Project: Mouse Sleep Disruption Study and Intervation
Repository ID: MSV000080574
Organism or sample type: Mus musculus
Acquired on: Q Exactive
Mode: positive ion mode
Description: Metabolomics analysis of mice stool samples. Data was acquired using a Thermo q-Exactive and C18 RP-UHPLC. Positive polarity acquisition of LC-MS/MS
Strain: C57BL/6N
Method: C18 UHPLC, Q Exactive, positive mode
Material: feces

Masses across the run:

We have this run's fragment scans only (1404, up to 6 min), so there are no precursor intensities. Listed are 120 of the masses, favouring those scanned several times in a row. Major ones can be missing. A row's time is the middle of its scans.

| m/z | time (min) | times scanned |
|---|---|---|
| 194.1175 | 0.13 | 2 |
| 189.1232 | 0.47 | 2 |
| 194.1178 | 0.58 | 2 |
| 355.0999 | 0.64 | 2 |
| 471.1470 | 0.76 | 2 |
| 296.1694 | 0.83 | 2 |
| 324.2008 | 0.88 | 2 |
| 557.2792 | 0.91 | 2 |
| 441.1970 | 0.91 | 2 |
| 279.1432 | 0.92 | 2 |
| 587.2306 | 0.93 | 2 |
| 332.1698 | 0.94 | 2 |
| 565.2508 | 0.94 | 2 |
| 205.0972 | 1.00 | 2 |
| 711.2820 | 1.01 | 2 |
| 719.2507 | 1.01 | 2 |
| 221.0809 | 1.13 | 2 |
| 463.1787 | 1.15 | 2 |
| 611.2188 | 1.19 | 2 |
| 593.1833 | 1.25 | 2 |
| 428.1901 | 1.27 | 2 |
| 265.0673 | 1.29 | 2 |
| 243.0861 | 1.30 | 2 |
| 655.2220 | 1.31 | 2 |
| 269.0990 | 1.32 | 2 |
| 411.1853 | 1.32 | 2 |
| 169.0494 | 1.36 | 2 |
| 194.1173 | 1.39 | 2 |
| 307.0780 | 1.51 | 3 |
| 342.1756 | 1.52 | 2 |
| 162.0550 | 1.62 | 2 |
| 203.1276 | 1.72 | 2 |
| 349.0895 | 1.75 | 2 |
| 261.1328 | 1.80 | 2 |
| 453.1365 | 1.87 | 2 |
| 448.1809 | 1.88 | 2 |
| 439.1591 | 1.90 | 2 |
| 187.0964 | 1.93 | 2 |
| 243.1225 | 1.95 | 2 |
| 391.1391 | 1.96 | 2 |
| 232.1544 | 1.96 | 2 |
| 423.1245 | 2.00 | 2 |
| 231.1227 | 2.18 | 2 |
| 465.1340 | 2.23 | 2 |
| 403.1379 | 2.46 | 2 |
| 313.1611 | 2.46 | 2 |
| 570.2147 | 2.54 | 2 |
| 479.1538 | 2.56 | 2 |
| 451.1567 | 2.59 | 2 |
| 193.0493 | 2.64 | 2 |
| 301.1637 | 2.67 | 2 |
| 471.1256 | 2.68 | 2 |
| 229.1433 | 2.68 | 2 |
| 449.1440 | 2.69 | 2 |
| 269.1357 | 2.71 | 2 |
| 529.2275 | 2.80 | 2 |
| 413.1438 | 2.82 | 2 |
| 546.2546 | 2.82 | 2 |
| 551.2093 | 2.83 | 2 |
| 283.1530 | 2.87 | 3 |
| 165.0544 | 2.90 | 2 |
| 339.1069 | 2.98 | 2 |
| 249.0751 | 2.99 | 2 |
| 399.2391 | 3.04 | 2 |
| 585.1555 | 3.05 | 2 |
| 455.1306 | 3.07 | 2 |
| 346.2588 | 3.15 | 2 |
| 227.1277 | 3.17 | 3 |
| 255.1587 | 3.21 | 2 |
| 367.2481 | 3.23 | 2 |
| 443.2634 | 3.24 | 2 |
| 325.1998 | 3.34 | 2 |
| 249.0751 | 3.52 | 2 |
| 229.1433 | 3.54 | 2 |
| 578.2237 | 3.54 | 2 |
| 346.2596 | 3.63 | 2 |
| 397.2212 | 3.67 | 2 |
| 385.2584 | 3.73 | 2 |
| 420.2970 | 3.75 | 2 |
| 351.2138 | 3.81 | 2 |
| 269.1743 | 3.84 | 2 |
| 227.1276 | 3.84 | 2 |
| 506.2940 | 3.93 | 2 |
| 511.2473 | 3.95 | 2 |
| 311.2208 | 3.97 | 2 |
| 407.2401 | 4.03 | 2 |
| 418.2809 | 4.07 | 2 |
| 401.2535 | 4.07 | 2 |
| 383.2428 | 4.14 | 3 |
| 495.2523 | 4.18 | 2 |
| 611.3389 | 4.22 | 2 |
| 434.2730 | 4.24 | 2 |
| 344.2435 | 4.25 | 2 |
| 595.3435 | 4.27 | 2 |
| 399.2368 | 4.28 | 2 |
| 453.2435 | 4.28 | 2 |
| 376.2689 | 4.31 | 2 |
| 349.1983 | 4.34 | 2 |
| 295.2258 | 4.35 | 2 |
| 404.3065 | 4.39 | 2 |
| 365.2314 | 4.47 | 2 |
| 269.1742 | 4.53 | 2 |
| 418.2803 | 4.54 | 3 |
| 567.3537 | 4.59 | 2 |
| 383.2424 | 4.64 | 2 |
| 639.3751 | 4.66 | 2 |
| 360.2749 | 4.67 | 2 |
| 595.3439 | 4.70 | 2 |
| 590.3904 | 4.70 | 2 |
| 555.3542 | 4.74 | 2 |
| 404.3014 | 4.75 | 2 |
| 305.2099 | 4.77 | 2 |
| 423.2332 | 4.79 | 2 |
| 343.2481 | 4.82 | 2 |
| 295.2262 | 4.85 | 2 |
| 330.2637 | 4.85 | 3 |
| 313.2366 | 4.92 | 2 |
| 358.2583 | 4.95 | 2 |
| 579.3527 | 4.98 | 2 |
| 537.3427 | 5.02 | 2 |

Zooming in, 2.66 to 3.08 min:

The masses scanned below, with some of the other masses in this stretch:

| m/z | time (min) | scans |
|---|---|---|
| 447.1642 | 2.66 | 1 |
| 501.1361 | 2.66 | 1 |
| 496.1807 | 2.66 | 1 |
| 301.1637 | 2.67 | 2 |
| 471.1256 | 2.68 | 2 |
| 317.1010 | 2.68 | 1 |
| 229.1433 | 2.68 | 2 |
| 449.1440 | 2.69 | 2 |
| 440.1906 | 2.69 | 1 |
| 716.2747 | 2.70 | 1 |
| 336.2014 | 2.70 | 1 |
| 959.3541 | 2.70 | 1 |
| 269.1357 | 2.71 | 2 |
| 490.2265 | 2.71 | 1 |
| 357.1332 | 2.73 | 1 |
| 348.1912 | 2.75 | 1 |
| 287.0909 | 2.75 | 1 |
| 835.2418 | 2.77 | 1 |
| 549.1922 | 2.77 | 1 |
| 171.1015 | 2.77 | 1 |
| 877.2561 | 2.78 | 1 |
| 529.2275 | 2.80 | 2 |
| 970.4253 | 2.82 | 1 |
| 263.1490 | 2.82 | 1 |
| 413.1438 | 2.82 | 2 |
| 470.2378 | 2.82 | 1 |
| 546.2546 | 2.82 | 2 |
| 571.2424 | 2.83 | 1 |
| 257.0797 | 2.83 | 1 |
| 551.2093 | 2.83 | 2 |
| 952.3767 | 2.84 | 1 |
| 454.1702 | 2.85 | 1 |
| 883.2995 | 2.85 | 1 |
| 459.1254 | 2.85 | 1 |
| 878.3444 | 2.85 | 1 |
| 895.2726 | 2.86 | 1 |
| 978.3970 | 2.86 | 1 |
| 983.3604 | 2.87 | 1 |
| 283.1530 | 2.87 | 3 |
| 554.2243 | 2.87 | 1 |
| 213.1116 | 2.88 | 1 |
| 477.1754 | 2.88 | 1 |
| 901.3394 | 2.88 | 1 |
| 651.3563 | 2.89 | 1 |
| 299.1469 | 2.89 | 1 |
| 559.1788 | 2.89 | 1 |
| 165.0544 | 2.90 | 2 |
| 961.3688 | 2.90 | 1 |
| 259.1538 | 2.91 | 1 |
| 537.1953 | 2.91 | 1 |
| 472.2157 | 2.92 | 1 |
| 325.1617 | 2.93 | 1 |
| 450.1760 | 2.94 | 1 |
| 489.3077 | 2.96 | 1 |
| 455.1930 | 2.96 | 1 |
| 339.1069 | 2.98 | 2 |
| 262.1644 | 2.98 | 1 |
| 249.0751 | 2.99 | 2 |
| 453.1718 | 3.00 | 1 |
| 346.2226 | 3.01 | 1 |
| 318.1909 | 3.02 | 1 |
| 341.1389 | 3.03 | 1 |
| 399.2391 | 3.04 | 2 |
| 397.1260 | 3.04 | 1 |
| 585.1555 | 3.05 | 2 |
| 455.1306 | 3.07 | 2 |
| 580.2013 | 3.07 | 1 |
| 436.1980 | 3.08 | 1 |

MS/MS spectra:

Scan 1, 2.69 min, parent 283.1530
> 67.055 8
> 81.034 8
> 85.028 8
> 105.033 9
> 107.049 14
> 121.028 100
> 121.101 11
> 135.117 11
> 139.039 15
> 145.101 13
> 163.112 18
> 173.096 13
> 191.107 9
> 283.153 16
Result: Composition C15H23O5+; not identified further. Confidence 0.99.
Assigned peaks:
283.153 = precursor
191.107 = C12H15O2+ (C3H8O3 lost)
173.096 = C12H13O+
163.112 = C11H15O+
145.101 = C11H13+
139.039 = C7H7O3+
135.117 = C10H15+
121.101 = C9H13+
121.028 = C7H5O2+
107.049 = C7H7O+
105.033 = C7H5O+
85.028 = C4H5O2+
81.034 = C5H5O+
67.055 = C5H7+

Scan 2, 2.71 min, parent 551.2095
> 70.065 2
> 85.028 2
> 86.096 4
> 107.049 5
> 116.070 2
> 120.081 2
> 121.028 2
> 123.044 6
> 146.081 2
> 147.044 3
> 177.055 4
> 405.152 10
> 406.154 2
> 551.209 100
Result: Neutral losses: C6H10O4 to 405.152. Small ions: 146.081 C6H12NO3+, 120.081 C8H10N+, 116.070 C5H10NO2+, 86.096 C5H12N+, 85.028 C4H5O2+, 70.065 C4H8N+. Tentative formulas, best first: C22H35N2O14+, score 0.13. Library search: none.

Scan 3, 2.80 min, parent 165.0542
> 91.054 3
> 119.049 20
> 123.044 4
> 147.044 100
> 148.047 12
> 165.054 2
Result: Putatively p-coumaric acid (C9H8O3, [M+H]+): O=C(O)C=Cc1ccc(O)cc1.
Assigned peaks:
165.054 = precursor
147.044 = C9H7O2+ coumaroyl acylium
123.044 = C7H7O2+ (C2H2O lost)
119.049 = C8H7O+ (CH2O2 lost)
91.054 = C7H7+ benzyl/tropylium

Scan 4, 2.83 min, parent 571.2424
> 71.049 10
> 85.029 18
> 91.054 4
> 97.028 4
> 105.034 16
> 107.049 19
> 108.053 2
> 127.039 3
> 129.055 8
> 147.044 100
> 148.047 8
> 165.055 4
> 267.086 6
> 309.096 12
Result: Small ions: 85.029 C4H5O2+, 71.049 C4H7O+. Formula: undetermined. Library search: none.

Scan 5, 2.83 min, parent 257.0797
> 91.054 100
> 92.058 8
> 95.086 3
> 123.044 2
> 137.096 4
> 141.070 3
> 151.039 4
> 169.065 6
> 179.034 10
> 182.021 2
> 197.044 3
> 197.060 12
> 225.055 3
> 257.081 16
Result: Neutral losses: C2H4O2 to 197.060, C6H6 to 179.034. Small ions: 91.054 C7H7+. Tentative formulas, best first: C15H13O4+, score 0.30; C10H14ClN4O2+, score 0.19. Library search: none.

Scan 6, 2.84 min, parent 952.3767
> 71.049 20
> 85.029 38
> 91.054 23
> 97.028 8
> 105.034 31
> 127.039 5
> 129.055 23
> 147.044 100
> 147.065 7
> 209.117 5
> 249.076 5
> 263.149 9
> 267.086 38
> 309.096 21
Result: Small ions: 97.028 C5H5O2+, 91.054 C7H7+, 85.029 C4H5O2+, 71.049 C4H7O+. Formula: undetermined. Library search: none.

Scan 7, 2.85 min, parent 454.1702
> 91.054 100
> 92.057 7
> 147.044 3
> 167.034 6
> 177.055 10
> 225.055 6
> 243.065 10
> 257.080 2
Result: Ion formula probably C21H28NO10+. Confidence 0.61.
Assigned peaks:
243.065 = C14H11O4+
225.055 = C14H9O3+
177.055 = C10H9O3+
167.034 = C8H7O4+
91.054 = C7H7+

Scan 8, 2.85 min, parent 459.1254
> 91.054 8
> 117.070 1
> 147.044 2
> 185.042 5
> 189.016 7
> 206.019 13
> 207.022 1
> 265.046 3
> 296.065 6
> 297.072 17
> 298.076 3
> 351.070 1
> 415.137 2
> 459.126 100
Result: C21H24NaO10+; most likely C21H24O10 as [M+Na]+. No structure assigned. Confidence 0.99.
Assigned peaks:
459.126 = precursor
415.137 = C20H24NaO8+ (CO2 lost)
297.072 = C15H14NaO5+
296.065 = C15H13NaO5+•
265.046 = C14H10NaO4+
206.019 = C8H7NaO5+•
189.016 = C8H6NaO4+
185.042 = C6H10NaO5+
147.044 = C9H7O2+
117.070 = C9H9+
91.054 = C7H7+

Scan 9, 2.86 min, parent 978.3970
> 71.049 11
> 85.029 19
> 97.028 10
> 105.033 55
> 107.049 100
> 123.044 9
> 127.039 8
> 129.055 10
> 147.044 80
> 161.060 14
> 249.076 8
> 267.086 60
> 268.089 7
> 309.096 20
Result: Small ions: 85.029 C4H5O2+, 71.049 C4H7O+. Formula: undetermined. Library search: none.

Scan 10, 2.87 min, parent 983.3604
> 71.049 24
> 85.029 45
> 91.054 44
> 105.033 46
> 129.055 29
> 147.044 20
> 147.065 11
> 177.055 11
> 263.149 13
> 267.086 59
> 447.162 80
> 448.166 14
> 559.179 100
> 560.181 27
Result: Small ions: 91.054 C7H7+, 85.029 C4H5O2+, 71.049 C4H7O+. Formula: undetermined. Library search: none.

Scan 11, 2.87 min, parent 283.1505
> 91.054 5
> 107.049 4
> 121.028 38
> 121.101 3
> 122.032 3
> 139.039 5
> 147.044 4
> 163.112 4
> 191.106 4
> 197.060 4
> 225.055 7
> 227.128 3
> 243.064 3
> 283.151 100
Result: Small ions: 121.101 C9H13+, 91.054 C7H7+. Formula: undetermined. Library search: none.

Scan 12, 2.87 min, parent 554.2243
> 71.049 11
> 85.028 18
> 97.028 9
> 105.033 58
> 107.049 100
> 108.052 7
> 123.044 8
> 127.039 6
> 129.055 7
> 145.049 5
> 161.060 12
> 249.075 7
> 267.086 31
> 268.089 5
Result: C26H36NO12+; most likely C26H32O12 as [M+NH4]+. No structure assigned. Confidence 0.99. Likely class: Organooxygen compounds.
Assigned peaks:
267.086 = C13H15O6+
249.075 = C13H13O5+
161.060 = C10H9O2+
145.049 = C6H9O4+
129.055 = C6H9O3+
127.039 = C6H7O3+
123.044 = C7H7O2+
107.049 = C7H7O+
105.033 = C7H5O+
97.028 = C5H5O2+
85.028 = C4H5O2+
71.049 = C4H7O+

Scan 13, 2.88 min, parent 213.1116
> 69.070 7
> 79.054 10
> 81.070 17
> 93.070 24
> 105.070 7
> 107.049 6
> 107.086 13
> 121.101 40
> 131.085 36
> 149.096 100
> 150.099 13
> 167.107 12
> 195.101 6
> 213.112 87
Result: C11H17O4+; most likely C11H16O4 as [M+H]+. No structure assigned. Confidence 0.83.
Assigned peaks:
213.112 = precursor
195.101 = C11H15O3+ (H2O lost)
167.107 = C10H15O2+ (CH2O2 lost)
149.096 = C10H13O+ (CH2O2 + H2O lost)
131.085 = C10H11+
121.101 = C9H13+ (C2H4O4 lost)
107.086 = C8H11+
107.049 = C7H7O+
105.070 = C8H9+
93.070 = C7H9+
81.070 = C6H9+
79.054 = C6H7+
69.070 = C5H9+

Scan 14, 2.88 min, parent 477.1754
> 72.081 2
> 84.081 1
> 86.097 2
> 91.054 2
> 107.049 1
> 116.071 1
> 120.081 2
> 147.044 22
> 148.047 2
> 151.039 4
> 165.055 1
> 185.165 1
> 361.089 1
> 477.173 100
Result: Small ions: 120.081 C8H10N+, 91.054 C7H7+, 86.097 C5H12N+, 72.081 C4H10N+. Formula: undetermined. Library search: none.

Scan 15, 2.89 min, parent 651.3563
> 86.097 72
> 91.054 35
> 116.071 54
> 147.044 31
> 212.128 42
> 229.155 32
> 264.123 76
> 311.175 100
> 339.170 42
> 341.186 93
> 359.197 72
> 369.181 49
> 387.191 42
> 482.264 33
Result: Ion formula probably C32H51N4O10+. Confidence 0.64.
Assigned peaks:
387.191 = C21H27N2O5+
369.181 = C21H25N2O4+
359.197 = C20H27N2O4+
341.186 = C20H25N2O3+
339.170 = C20H23N2O3+
311.175 = C19H23N2O2+
264.123 = C14H18NO4+
229.155 = C11H21N2O3+
212.128 = C11H18NO3+
147.044 = C9H7O2+
116.071 = C5H10NO2+
91.054 = C7H7+
86.097 = C5H12N+

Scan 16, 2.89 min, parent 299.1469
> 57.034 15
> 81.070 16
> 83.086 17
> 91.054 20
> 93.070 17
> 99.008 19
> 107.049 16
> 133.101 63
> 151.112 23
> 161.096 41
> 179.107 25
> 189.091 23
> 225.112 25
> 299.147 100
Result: Small ions: 133.101 C10H13+, 99.008 C4H3O3+, 93.070 C7H9+, 91.054 C7H7+, 83.086 C6H11+, 81.070 C6H9+, 57.034 C3H5O+. Tentative formulas, best first: C15H23O6+, score 0.45. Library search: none.

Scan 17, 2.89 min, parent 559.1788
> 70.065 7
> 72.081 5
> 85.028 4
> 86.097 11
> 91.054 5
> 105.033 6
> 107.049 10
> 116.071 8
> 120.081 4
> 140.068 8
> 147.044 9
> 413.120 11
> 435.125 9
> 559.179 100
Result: Comes out with scan 12, and the two masses fit one molecule, C26H32O12, as [M+NH4]+ there and [M+Na]+ here. Going by this scan only: Neutral losses: C6H10O4 to 413.120. Small ions: 120.081 C8H10N+, 116.071 C5H10NO2+, 91.054 C7H7+, 86.097 C5H12N+, 85.028 C4H5O2+, 72.081 C4H10N+, 70.065 C4H8N+. Formula: undetermined. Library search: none.

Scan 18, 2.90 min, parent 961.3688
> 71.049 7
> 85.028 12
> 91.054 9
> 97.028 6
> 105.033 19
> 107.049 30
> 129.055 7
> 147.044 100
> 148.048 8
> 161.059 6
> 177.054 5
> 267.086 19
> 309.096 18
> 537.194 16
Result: Small ions: 91.054 C7H7+, 85.028 C4H5O2+, 71.049 C4H7O+. Formula: undetermined. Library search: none.

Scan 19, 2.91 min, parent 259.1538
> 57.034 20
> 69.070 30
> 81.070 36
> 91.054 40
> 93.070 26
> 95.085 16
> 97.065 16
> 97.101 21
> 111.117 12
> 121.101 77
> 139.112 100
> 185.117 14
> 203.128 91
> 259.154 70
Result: Ion formula probably C13H23O5+. Confidence 0.88.
Structure candidates for C13H22O5 [M+H]+, most likely first:
10-(oxiran-2-ylmethoxy)-10-oxodecanoic acid, O=C(O)CCCCCCCCC(=O)OCC1CO1 0.25
not listed 0.75
Assigned peaks:
259.154 = precursor
203.128 = C10H19O4+ (C3H4O lost)
185.117 = C10H17O3+ (C3H6O2 lost)
139.112 = C9H15O+
121.101 = C9H13+
111.117 = C8H15+
97.101 = C7H13+
97.065 = C6H9O+
95.085 = C7H11+
93.070 = C7H9+
91.054 = C7H7+
81.070 = C6H9+
69.070 = C5H9+
57.034 = C3H5O+

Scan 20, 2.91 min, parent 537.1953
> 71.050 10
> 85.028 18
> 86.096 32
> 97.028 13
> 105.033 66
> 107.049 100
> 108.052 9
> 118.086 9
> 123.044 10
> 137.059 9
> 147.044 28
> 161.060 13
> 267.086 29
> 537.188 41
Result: Small ions: 118.086 C5H12NO2+, 86.096 C5H12N+, 85.028 C4H5O2+, 71.050 C4H7O+. Tentative formulas, best first: C21H33N2O14+, score 0.18. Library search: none.

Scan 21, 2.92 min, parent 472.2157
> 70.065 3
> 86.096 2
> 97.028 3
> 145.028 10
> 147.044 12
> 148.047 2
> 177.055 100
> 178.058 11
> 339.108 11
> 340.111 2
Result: C22H34NO10+; most likely C22H30O10 as [M+NH4]+. No structure assigned. Confidence 0.98. Likely class: Cinnamic acids and derivatives.
Structure candidates for C22H30O10 [M+NH4]+, most likely first:
COc1cc(C=CC(=O)OCC2OC(OC3CCCCC3O)C(O)C(O)C2O)ccc1O (in silico) 0.15
not listed 0.85
Assigned peaks:
339.108 = C16H19O8+
177.055 = C10H9O3+
147.044 = C9H7O2+
145.028 = C9H5O2+

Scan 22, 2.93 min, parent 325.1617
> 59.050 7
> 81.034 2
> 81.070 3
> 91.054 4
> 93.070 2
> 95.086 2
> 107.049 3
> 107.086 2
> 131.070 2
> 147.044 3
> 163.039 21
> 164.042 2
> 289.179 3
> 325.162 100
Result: C15H26NaO6+; most likely C15H26O6 as [M+Na]+. No structure assigned. Confidence 0.77.
Assigned peaks:
325.162 = precursor
163.039 = C9H7O3+
147.044 = C9H7O2+
131.070 = C6H11O3+
107.086 = C8H11+
107.049 = C7H7O+
95.086 = C7H11+
93.070 = C7H9+
91.054 = C7H7+
81.070 = C6H9+
81.034 = C5H5O+
59.050 = C3H7O+

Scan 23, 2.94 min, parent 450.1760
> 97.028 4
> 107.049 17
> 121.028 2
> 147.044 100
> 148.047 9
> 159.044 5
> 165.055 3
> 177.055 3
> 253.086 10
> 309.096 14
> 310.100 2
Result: Tentatively O=C(C=Cc1ccc(O)cc1)OC1C(Oc2ccccc2CO)OC(CO)C(O)C1O or a related isomer (C22H24O9, [M+NH4]+). Confidence 0.50. Likely class: Cinnamic acids and derivatives.
Assigned peaks:
309.096 = C15H17O7+
253.086 = C16H13O3+
159.044 = C10H7O2+
147.044 = C9H7O2+
107.049 = C7H7O+

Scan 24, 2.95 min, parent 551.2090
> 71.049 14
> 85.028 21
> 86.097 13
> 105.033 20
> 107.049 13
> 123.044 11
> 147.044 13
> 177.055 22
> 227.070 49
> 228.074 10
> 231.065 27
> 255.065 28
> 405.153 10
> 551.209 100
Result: Neutral losses: C6H10O4 to 405.153. Small ions: 107.049 C7H7O+, 86.097 C5H12N+, 85.028 C4H5O2+, 71.049 C4H7O+. Tentative formulas, best first: C22H35N2O14+, score 0.16. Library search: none.

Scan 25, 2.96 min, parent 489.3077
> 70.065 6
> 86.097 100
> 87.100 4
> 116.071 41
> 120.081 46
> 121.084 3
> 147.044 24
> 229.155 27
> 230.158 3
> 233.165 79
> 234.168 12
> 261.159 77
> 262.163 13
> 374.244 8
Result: C26H41N4O5+; most likely C26H40N4O5 as [M+H]+. No structure assigned. Confidence 0.97. Likely class: Polypeptides.
Structure candidates for C26H40N4O5 [M+H]+, most likely first:
CCC(C)C(N)C(=O)NC(Cc1ccccc1)C(=O)NC(C(=O)N1CCCC1C(=O)O)C(C)CC (in silico) 0.09
CCC(C)C(N)C(=O)NC(Cc1ccccc1)C(=O)NC(CC(C)C)C(=O)N1CCCC1C(=O)O (in silico) 0.03
CCC(C)C(NC(=O)C(Cc1ccccc1)NC(=O)C(N)CC(C)C)C(=O)N1CCCC1C(=O)O (in silico) 0.03
not listed 0.85
Assigned peaks:
374.244 = C21H32N3O3+
261.159 = C15H21N2O2+
233.165 = C14H21N2O+
229.155 = C11H21N2O3+
147.044 = C9H7O2+
120.081 = C8H10N+
116.071 = C5H10NO2+
86.097 = C5H12N+
70.065 = C4H8N+

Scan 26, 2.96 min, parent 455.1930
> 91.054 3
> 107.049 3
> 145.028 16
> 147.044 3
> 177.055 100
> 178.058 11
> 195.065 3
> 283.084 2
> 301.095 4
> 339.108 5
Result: C22H31O10+; most likely C22H30O10 as [M+H]+. No structure assigned. Confidence 0.91. Likely class: Cinnamic acids and derivatives.
Structure candidates for C22H30O10 [M+H]+, most likely first:
COc1cc(C=CC(=O)OCC2OC(OC3CCCCC3O)C(O)C(O)C2O)ccc1O (in silico) 0.17
not listed 0.83
Assigned peaks:
339.108 = C16H19O8+
177.055 = C10H9O3+
145.028 = C9H5O2+

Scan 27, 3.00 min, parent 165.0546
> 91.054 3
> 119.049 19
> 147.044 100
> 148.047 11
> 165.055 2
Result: Neutral formula C9H8O3 ([M+H]+); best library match p-coumaric acid, SMILES O=C(O)C=Cc1ccc(O)cc1.
Assigned peaks:
165.055 = precursor
147.044 = C9H7O2+ coumaroyl acylium
119.049 = C8H7O+ (CH2O2 lost)
91.054 = C7H7+ benzyl/tropylium

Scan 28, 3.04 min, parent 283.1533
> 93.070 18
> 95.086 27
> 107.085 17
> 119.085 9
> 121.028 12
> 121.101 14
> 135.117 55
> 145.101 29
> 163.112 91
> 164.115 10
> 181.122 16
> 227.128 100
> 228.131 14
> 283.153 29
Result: C15H23O5+; most likely C15H22O5 as [M+H]+. No structure assigned. Confidence 0.80.
Assigned peaks:
283.153 = precursor
227.128 = C12H19O4+ (C3H4O lost)
181.122 = C11H17O2+
163.112 = C11H15O+
145.101 = C11H13+
135.117 = C10H15+
121.101 = C9H13+
121.028 = C7H5O2+
119.085 = C9H11+
107.085 = C8H11+
95.086 = C7H11+
93.070 = C7H9+

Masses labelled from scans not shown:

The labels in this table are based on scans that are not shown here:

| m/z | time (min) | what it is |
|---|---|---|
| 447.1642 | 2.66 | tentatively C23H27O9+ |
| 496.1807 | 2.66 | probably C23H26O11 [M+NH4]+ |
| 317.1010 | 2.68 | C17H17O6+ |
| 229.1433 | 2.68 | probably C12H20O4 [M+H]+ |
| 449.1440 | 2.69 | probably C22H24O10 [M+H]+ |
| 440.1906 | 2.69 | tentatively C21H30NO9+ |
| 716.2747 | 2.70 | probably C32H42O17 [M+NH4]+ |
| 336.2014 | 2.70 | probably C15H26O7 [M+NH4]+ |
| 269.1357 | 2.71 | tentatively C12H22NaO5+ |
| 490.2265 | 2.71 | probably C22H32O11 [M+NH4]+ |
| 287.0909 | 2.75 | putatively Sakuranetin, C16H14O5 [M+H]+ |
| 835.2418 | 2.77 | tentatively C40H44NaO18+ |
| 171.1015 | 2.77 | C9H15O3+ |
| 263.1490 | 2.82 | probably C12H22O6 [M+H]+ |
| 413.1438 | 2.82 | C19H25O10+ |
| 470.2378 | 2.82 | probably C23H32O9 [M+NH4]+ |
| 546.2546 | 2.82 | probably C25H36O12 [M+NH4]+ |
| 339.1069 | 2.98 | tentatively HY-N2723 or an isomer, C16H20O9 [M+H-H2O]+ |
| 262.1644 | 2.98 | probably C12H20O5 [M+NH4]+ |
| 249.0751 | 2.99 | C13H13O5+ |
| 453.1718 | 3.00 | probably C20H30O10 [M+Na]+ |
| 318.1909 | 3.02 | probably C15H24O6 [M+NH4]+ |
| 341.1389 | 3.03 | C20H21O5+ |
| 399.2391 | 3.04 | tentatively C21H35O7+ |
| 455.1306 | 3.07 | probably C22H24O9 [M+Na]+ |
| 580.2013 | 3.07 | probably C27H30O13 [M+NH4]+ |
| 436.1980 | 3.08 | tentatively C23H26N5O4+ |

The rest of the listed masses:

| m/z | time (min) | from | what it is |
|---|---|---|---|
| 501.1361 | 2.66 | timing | probably [M+Na]+ of the molecule that gives 496.1807 (C23H26O11) |
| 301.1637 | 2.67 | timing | probably [M+H-H2O]+ of the molecule that gives 336.2014 (C15H26O7) |
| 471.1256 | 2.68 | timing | probably [M+Na]+ of the molecule that gives 449.1440 (C22H24O10) |
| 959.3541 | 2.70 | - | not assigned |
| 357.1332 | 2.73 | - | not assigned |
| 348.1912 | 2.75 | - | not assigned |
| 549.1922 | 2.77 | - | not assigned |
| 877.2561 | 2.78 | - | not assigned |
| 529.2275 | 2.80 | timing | probably [M+H]+ of the molecule that gives 546.2546 (C25H36O12) |
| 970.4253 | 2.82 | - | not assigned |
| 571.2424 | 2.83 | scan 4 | not assigned |
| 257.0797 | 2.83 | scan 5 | not assigned |
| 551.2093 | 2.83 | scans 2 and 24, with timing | probably [M+Na]+ of the molecule that gives 546.2546 (C25H36O12) |
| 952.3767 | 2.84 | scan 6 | not assigned |
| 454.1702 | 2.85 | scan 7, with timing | probably [M+NH4]+ of the molecule that gives 459.1254 (C21H24O10) |
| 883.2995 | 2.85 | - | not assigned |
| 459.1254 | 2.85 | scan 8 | probably C21H24O10 [M+Na]+ |
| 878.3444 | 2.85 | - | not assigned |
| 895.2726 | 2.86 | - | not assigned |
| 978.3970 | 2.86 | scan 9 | not assigned |
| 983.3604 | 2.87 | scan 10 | not assigned |
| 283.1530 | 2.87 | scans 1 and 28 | probably C15H22O5 [M+H]+ |
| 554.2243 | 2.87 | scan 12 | probably C26H32O12 [M+NH4]+ |
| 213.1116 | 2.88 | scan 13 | probably C11H16O4 [M+H]+ |
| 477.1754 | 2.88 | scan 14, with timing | probably [M+Na]+ of the molecule that gives 455.1930 (C22H30O10) |
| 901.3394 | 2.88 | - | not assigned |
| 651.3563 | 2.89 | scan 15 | tentatively C32H51N4O10+ |
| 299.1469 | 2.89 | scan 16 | not assigned |
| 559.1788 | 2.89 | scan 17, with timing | probably [M+Na]+ of the molecule that gives 554.2243 (C26H32O12) |
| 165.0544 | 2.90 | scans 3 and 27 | putatively p-coumaric acid, C9H8O3 [M+H]+ |
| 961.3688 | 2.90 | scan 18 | not assigned |
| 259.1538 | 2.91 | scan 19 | tentatively C13H23O5+ |
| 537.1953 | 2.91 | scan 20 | not assigned |
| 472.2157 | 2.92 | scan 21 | probably C22H30O10 [M+NH4]+ |
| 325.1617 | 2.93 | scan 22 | probably C15H26O6 [M+Na]+ |
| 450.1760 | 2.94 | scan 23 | tentatively O=C(C=Cc1ccc(O)cc1)OC1C(Oc2ccccc2CO)OC(CO)C(O)C1O or an isomer, C22H24O9 [M+NH4]+ |
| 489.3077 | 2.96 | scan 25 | probably C26H40N4O5 [M+H]+ |
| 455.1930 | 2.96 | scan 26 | probably C22H30O10 [M+H]+ |
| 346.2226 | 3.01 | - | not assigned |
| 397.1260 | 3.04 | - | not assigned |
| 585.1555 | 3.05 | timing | probably [M+Na]+ of the molecule that gives 580.2013 (C27H30O13) |

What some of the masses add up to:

- At 2.66 min, 2 masses probably come from one molecule, C23H26O11: 496.1807 [M+NH4]+ and 501.1361 [M+Na]+.
- At 2.69 min, 2 masses probably come from one molecule, C22H24O10: 449.1440 [M+H]+ and 471.1256 [M+Na]+.
- At 2.70 min, 2 masses probably come from one molecule, C15H26O7: 336.2014 [M+NH4]+ and 301.1637 [M+H-H2O]+.
- At 2.82 min, 3 masses probably come from one molecule, C25H36O12: 546.2546 [M+NH4]+, 529.2275 [M+H]+ and 551.2093 [M+Na]+.
- At 2.85 min, 2 masses probably come from one molecule, C21H24O10: 459.1254 [M+Na]+ and 454.1702 [M+NH4]+.
- At 2.87 min, 2 masses probably come from one molecule, C26H32O12: 554.2243 [M+NH4]+ and 559.1788 [M+Na]+.
- At 2.96 min, 2 masses probably come from one molecule, C22H30O10: 455.1930 [M+H]+ and 477.1754 [M+Na]+.
- At 3.07 min, 2 masses probably come from one molecule, C27H30O13: 580.2013 [M+NH4]+ and 585.1555 [M+Na]+.